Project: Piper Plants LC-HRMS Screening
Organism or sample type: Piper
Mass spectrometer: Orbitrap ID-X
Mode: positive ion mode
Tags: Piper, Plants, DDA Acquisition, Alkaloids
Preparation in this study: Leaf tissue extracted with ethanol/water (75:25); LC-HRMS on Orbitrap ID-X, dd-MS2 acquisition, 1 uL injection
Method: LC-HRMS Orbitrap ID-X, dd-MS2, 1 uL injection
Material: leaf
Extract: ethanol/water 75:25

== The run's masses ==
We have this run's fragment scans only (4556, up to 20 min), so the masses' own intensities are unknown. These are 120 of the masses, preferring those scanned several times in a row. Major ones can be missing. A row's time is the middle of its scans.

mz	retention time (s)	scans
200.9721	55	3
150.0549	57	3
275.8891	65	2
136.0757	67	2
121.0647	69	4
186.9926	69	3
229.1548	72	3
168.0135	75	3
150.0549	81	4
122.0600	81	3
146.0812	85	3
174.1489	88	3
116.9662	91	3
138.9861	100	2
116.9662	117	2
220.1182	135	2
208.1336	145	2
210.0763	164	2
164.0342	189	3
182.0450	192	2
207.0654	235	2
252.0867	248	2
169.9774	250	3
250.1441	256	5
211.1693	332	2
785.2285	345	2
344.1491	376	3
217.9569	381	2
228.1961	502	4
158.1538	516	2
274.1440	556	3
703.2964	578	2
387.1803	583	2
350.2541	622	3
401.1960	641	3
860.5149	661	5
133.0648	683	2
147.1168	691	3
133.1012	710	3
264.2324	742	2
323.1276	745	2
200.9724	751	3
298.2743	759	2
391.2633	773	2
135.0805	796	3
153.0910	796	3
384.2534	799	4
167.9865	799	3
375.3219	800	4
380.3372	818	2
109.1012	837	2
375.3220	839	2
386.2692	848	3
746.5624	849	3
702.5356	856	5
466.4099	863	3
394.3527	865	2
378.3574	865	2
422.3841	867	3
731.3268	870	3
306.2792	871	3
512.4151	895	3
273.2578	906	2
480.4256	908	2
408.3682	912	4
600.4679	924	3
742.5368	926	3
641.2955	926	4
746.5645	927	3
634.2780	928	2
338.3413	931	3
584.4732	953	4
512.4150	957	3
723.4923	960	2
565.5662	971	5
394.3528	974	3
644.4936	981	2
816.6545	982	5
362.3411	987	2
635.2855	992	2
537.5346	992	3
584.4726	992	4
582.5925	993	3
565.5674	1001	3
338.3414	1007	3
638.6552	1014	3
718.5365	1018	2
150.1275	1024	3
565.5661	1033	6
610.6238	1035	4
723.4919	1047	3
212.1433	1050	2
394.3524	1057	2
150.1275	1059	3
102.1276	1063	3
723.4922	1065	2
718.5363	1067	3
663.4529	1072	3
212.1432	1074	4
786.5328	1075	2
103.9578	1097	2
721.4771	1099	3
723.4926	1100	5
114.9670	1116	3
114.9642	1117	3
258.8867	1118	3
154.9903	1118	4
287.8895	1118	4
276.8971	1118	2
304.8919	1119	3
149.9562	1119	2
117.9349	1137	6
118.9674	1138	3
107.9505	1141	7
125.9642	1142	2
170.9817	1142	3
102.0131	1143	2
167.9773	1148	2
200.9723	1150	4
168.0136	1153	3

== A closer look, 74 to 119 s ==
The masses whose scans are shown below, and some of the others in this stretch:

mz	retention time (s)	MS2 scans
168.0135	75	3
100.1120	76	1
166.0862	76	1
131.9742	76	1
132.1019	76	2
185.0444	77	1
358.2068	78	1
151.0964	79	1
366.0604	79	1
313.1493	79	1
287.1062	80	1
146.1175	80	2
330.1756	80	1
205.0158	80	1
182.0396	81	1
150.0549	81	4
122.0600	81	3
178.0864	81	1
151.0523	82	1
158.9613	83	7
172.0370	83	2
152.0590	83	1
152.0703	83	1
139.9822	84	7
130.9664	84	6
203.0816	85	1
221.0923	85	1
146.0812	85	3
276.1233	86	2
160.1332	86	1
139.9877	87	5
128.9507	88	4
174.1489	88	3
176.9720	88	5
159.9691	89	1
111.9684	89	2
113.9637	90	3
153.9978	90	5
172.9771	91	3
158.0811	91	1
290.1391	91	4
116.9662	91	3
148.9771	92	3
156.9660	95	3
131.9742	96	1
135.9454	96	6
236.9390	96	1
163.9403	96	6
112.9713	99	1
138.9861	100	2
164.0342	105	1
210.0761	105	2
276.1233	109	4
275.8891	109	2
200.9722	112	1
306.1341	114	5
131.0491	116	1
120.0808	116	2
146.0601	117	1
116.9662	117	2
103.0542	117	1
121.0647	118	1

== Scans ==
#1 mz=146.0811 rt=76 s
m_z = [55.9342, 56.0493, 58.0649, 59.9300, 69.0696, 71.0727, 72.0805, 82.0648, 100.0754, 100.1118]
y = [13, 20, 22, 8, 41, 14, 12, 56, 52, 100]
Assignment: Likely formula C6H11NO3 ([M+H]+, ion C6H12NO3+). Confidence 0.86. Class: Carboxylic acids and derivatives.
Assigned peaks:
- 56.0493 C3H6N+
- 58.0649 C3H8N+
- 69.0696 C5H9+
- 72.0805 C4H10N+
- 82.0648 C5H8N+
- 100.0754 C5H10NO+
Structure candidates for C6H11NO3 [M+H]+, most likely first:
- CN1CC(O)CC1C(=O)O 13%
- O=C(O)C1CCC(O)CN1 4%
- not listed 83%

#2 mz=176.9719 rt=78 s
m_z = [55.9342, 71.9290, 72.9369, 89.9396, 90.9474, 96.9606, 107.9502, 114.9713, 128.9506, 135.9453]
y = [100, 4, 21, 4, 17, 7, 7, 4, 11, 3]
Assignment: Reads as inorganic or metal-containing ion. Confidence 0.80.

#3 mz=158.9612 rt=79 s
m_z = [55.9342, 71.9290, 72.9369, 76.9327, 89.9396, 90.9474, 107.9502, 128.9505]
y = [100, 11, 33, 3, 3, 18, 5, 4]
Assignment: Reads as inorganic or metal-containing ion. Confidence 0.80.

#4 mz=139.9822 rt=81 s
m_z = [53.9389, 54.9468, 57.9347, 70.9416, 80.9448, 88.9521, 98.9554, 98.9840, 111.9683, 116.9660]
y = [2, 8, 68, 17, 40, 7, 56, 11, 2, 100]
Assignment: Reads as inorganic or metal-containing ion. Confidence 0.80.

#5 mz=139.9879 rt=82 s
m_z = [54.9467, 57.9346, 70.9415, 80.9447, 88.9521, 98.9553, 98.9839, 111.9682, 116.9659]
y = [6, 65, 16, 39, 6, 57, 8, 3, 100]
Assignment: Reads as inorganic or metal-containing ion. Confidence 0.80.

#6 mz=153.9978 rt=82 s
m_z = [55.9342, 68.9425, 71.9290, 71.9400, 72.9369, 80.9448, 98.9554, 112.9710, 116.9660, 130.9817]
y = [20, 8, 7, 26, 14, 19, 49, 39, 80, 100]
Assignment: Reads as inorganic or metal-containing ion. Confidence 0.80.

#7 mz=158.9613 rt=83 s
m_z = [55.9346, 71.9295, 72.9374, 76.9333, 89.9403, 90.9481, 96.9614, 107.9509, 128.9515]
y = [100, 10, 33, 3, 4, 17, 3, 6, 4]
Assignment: Reads as salt cluster ion. Confidence 0.80.

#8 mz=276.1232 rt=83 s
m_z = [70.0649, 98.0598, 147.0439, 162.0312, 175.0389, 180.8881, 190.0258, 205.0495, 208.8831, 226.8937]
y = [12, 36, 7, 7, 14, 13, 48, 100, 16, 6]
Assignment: Tentatively COc1cc2c(cc1C=CC(=O)N1CCCC1)OCO2 or a related isomer (C15H17NO4, [M+H]+). Confidence 0.50.
Assigned peaks:
- 70.0649 C4H8N+
- 98.0598 C5H8NO+
- 147.0439 C9H7O2+
- 175.0389 C10H7O3+
- 190.0258 C10H6O4+•
- 205.0495 C11H9O4+
Structure candidates for C15H17NO4 [M+H]+, most likely first:
- COc1cc2c(cc1C=CC(=O)N1CCCC1)OCO2 23%
- COc1cc(C=CC(=O)N2CCCC2)cc2c1OCO2 5%
- not listed 72%

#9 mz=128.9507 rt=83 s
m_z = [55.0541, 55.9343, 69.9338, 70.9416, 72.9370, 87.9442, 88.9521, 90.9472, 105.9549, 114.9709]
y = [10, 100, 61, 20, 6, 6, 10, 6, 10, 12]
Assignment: Reads as inorganic or metal-containing ion. Confidence 0.80.

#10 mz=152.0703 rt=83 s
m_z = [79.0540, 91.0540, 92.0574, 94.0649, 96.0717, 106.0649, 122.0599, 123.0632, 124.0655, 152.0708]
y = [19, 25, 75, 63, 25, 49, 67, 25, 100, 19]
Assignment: Ion formula probably C8H10NO2+.

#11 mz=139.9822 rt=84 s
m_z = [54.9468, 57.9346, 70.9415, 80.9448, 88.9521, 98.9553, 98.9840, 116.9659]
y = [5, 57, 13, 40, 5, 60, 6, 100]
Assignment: Reads as inorganic or metal-containing ion. Confidence 0.80.

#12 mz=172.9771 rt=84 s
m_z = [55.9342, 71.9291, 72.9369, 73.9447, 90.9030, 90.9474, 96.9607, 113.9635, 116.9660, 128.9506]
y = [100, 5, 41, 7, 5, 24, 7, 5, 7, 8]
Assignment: Reads as inorganic or metal-containing ion. Confidence 0.80.

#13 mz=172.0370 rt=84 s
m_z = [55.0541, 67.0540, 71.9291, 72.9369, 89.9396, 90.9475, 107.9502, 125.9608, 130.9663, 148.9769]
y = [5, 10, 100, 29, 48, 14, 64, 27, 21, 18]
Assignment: Ion formula C8H7NNaO2+; adduct and structure open. Another ion of the same compound would help confirm this. Some main peaks are unassigned, so the spectrum may be mixed.

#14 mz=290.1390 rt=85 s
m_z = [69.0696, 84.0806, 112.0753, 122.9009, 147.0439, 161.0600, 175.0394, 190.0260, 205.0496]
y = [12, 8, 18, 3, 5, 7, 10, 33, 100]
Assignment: Tentatively COc1cc2c(cc1C=CC(=O)N1CCCCC1)OCO2 or a related isomer (C16H19NO4, [M+H]+). Confidence 0.52.
Assigned peaks:
- 69.0696 C5H9+
- 84.0806 C5H10N+
- 112.0753 C6H10NO+
- 147.0439 C9H7O2+
- 161.0600 C10H9O2+
- 175.0394 C10H7O3+
- 190.0260 C10H6O4+•
- 205.0496 C11H9O4+
Structure candidates for C16H19NO4 [M+H]+, most likely first:
- COc1cc2c(cc1C=CC(=O)N1CCCCC1)OCO2 40%
- COc1cc(C=CC(=O)N2CCCCC2)cc2c1OCO2 4%
- not listed 56%

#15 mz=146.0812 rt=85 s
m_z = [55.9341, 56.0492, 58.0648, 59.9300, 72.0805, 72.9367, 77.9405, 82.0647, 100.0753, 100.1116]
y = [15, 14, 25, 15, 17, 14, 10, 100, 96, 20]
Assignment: Likely formula C6H11NO3 ([M+H]+, ion C6H12NO3+). Confidence 0.88.
Assigned peaks:
- 56.0492 C3H6N+
- 58.0648 C3H8N+
- 72.0805 C4H10N+
- 82.0647 C5H8N+
- 100.0753 C5H10NO+
Structure candidates for C6H11NO3 [M+H]+, most likely first:
- CN1CC(O)CC1C(=O)O 14%
- O=C(O)C1CCC(O)CN1 4%
- not listed 82%

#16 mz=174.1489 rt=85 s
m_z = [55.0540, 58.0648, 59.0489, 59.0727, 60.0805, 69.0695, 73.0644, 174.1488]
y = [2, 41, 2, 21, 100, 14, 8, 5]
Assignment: Ion formula C9H20NO2+; adduct and structure open. Confidence 1.00. Class: Carboxylic acids and derivatives.
Assigned peaks:
- 58.0648 C3H8N+
- 60.0805 C3H10N+
- 69.0695 C5H9+
- 73.0644 C4H9O+
- 174.1488 C9H20NO2+ (precursor)

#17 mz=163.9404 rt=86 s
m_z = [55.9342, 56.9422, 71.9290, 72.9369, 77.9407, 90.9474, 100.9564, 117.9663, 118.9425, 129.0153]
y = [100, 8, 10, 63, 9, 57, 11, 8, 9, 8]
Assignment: Reads as inorganic or metal-containing ion. Confidence 0.80.

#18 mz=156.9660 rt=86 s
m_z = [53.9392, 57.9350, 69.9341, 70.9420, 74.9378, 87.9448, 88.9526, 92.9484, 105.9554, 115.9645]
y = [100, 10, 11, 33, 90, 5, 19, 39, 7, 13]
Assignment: Reads as inorganic or metal-containing ion. Confidence 0.80.

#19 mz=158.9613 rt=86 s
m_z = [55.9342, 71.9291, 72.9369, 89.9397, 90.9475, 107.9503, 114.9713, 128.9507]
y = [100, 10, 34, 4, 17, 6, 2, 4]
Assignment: Reads as salt cluster ion. Confidence 0.80.

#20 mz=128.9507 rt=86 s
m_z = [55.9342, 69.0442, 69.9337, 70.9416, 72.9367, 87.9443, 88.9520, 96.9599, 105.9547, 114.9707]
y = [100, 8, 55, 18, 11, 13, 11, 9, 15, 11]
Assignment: Reads as inorganic or metal-containing ion. Confidence 0.80.

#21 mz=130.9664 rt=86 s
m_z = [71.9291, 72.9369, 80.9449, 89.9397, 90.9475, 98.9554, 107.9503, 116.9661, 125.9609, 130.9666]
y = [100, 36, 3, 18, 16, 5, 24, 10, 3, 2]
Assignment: Reads as inorganic or metal-containing ion. Confidence 0.80.

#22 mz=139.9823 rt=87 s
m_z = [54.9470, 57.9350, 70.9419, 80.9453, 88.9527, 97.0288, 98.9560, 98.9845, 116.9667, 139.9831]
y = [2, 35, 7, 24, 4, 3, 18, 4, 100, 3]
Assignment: Reads as inorganic or metal-containing ion. Confidence 0.80.

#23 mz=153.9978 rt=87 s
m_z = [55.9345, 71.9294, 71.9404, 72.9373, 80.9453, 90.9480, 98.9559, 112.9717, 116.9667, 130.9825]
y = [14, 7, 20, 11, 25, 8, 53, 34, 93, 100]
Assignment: Reads as inorganic or metal-containing ion. Confidence 0.80.

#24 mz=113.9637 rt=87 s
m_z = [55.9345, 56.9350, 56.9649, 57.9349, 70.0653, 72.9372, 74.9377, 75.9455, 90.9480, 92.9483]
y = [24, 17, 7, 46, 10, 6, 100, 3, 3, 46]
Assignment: Reads as inorganic or metal-containing ion. Confidence 0.80.

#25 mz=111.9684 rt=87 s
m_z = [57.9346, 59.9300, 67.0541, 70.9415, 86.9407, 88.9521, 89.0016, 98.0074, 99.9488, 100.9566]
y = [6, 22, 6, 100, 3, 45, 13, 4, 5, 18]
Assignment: Reads as inorganic or metal-containing ion. Confidence 0.80.

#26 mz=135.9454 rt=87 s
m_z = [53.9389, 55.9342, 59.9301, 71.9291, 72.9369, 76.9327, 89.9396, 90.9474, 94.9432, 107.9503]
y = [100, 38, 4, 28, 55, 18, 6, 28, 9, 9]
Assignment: Reads as inorganic or metal-containing ion. Confidence 0.80.

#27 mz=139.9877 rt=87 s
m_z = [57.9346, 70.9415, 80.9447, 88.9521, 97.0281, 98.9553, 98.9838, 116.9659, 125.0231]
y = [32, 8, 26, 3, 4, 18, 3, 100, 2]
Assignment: Reads as inorganic or metal-containing ion. Confidence 0.80.

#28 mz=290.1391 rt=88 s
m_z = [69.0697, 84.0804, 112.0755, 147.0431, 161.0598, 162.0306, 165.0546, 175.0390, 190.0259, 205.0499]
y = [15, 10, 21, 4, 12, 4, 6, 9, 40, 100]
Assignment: Tentatively COc1cc2c(cc1C=CC(=O)N1CCCCC1)OCO2 or a related isomer (C16H19NO4, [M+H]+). Confidence 0.52.
Assigned peaks:
- 69.0697 C5H9+
- 84.0804 C5H10N+
- 112.0755 C6H10NO+
- 161.0598 C10H9O2+
- 165.0546 C9H9O3+
- 175.0390 C10H7O3+
- 190.0259 C10H6O4+•
- 205.0499 C11H9O4+
Structure candidates for C16H19NO4 [M+H]+, most likely first:
- COc1cc2c(cc1C=CC(=O)N1CCCCC1)OCO2 40%
- COc1cc(C=CC(=O)N2CCCCC2)cc2c1OCO2 4%
- not listed 56%

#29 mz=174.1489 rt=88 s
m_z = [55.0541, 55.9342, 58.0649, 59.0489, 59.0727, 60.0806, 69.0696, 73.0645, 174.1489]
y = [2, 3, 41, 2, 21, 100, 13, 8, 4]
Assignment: Likely formula C9H19NO2 ([M+H]+, ion C9H20NO2+). Confidence 0.72. Class: Carboxylic acids and derivatives.
Assigned peaks:
- 58.0649 C3H8N+
- 60.0806 C3H10N+
- 69.0696 C5H9+
- 73.0645 C4H9O+
- 174.1489 C9H20NO2+ (precursor)
Structure candidates for C9H19NO2 [M+H]+, most likely first:
- 3-methyl-2-(trimethylammonio)pentanoate, CCC(C)C(C(=O)[O-])[N+](C)(C)C 18%
- [(1S)-1-carboxy-3-methylbutyl]-trimethylazanium, CC(C)CC(C(=O)[O-])[N+](C)(C)C 11%
- not listed 71%

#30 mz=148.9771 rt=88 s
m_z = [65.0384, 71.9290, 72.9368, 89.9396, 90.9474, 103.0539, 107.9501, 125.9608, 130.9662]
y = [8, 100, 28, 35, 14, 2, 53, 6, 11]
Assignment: Reads as inorganic or metal-containing ion. Confidence 0.80.

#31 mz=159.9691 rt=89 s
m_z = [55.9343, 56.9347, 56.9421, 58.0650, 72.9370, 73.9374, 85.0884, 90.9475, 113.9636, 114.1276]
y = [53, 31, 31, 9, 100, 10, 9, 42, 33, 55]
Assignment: Reads as inorganic or metal-containing ion. Confidence 0.80.

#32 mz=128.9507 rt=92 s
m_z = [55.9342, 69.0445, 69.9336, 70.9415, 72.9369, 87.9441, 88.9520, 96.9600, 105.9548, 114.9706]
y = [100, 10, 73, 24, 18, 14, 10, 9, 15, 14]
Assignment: Reads as inorganic or metal-containing ion. Confidence 0.80.

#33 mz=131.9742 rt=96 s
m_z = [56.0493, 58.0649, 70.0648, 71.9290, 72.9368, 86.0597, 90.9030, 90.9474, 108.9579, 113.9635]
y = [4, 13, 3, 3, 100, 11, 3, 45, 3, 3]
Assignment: Reads as inorganic or metal-containing ion. Confidence 0.80.

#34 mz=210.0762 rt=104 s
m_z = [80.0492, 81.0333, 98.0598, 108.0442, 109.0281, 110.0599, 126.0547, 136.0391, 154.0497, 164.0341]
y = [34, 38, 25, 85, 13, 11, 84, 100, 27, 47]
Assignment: Ion formula C10H12NO4+; adduct and structure open. Confidence 1.00.
Assigned peaks:
- 80.0492 C5H6N+
- 81.0333 C5H5O+
- 98.0598 C5H8NO+
- 108.0442 C6H6NO+
- 109.0281 C6H5O2+
- 110.0599 C6H8NO+
- 126.0547 C6H8NO2+
- 136.0391 C7H6NO2+
- 154.0497 C7H8NO3+
- 164.0341 C8H6NO3+

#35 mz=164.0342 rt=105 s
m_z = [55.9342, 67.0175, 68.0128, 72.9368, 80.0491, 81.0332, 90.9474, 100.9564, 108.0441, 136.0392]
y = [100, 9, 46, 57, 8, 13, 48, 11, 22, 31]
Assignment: Ion formula C8H6NO3+; adduct and structure open. Some main peaks are unassigned, so the spectrum may be mixed.

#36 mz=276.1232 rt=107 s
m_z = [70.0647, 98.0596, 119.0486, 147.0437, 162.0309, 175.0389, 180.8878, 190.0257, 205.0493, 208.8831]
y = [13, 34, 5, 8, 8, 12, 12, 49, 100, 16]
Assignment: Likely formula C15H17NO4 ([M+H]+, ion C15H18NO4+). Confidence 0.98.
Assigned peaks:
- 70.0647 C4H8N+
- 98.0596 C5H8NO+
- 119.0486 C8H7O+
- 147.0437 C9H7O2+
- 175.0389 C10H7O3+
- 190.0257 C10H6O4+•
- 205.0493 C11H9O4+
Structure candidates for C15H17NO4 [M+H]+, most likely first:
- COc1cc2c(cc1C=CC(=O)N1CCCC1)OCO2 49%
- COc1cc(C=CC(=O)N2CCCC2)cc2c1OCO2 5%
- not listed 46%

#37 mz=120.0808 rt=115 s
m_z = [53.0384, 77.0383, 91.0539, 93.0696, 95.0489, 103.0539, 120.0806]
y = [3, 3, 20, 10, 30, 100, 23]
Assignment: Ion formula C8H10N+; adduct and structure open. Confidence 1.00.
Assigned peaks:
- 91.0539 C7H7+
- 93.0696 C7H9+
- 103.0539 C8H7+
- 120.0806 C8H10N+ (precursor)

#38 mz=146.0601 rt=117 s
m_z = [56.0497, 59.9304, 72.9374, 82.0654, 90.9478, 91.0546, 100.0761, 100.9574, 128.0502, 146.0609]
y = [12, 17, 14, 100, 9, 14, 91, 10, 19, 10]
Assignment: Ion formula C9H8NO+; adduct and structure open.

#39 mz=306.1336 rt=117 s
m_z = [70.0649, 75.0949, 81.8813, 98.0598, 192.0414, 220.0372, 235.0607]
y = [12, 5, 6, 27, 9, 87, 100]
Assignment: Ion formula C16H20NO5+; adduct and structure open.

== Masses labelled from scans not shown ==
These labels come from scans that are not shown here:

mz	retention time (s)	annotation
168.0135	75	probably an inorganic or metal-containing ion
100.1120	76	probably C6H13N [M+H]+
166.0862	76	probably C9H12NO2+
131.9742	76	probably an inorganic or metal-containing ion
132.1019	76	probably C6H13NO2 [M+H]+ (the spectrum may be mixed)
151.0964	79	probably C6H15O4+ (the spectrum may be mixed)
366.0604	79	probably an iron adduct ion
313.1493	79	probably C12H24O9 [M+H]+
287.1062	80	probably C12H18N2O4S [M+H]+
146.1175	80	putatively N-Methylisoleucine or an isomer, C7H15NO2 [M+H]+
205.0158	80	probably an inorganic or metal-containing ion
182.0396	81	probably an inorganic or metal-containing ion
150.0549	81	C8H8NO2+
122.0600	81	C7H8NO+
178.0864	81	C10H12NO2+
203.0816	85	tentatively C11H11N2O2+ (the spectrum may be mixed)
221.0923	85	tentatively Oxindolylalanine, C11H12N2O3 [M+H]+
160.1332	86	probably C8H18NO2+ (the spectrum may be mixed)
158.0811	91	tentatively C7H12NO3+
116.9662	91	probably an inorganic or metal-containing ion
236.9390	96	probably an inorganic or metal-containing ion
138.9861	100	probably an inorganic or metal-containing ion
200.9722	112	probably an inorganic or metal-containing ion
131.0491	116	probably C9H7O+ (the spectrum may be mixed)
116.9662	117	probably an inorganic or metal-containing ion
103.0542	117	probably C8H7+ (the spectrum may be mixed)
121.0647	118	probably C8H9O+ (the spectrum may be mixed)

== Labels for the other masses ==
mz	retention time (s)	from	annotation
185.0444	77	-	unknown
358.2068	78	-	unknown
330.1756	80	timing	probably [M+NH4]+ of the molecule that gives 313.1493 (C12H24O9)
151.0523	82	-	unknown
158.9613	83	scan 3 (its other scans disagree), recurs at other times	probably an inorganic or metal-containing ion (perhaps background, or a peak's tail)
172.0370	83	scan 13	probably C8H7NNaO2+ (the spectrum may be mixed)
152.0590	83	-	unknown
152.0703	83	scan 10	tentatively C8H10NO2+
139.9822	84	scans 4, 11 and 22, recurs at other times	probably an inorganic or metal-containing ion (perhaps background, or a peak's tail)
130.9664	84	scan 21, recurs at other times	probably an inorganic or metal-containing ion (perhaps background, or a peak's tail)
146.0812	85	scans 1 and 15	probably C6H11NO3 [M+H]+
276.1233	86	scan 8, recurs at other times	tentatively COc1cc2c(cc1C=CC(=O)N1CCCC1)OCO2 or an isomer, C15H17NO4 [M+H]+ (perhaps background, or a peak's tail)
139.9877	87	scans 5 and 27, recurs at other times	probably an inorganic or metal-containing ion (perhaps background, or a peak's tail)
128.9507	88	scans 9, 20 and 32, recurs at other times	probably an inorganic or metal-containing ion (perhaps background, or a peak's tail)
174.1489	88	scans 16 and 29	probably C9H19NO2 [M+H]+
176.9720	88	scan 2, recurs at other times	probably an inorganic or metal-containing ion (perhaps background, or a peak's tail)
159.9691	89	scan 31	probably an inorganic or metal-containing ion
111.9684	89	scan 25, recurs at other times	probably an inorganic or metal-containing ion (perhaps background, or a peak's tail)
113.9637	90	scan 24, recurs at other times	probably an inorganic or metal-containing ion (perhaps background, or a peak's tail)
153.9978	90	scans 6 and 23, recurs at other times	probably an inorganic or metal-containing ion (perhaps background, or a peak's tail)
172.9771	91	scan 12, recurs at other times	probably an inorganic or metal-containing ion (perhaps background, or a peak's tail)
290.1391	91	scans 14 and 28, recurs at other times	tentatively COc1cc2c(cc1C=CC(=O)N1CCCCC1)OCO2 or an isomer, C16H19NO4 [M+H]+ (perhaps background, or a peak's tail)
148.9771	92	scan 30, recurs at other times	probably an inorganic or metal-containing ion (perhaps background, or a peak's tail)
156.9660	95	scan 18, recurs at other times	probably an inorganic or metal-containing ion (perhaps background, or a peak's tail)
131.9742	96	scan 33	probably an inorganic or metal-containing ion
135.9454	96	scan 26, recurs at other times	probably an inorganic or metal-containing ion (perhaps background, or a peak's tail)
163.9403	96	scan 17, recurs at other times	probably an inorganic or metal-containing ion (perhaps background, or a peak's tail)
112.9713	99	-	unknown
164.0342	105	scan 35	probably C8H6NO3+ (the spectrum may be mixed)
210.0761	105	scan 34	C10H12NO4+
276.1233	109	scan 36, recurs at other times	probably C15H17NO4 [M+H]+ (perhaps background, or a peak's tail)
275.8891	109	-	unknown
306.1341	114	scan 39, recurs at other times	probably C16H20NO5+ (perhaps background, or a peak's tail)
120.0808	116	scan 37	C8H10N+
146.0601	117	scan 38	probably C9H8NO+

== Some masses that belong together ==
- At 79 s, 2 masses probably come from one molecule, C12H24O9: 313.1493 [M+H]+ and 330.1756 [M+NH4]+.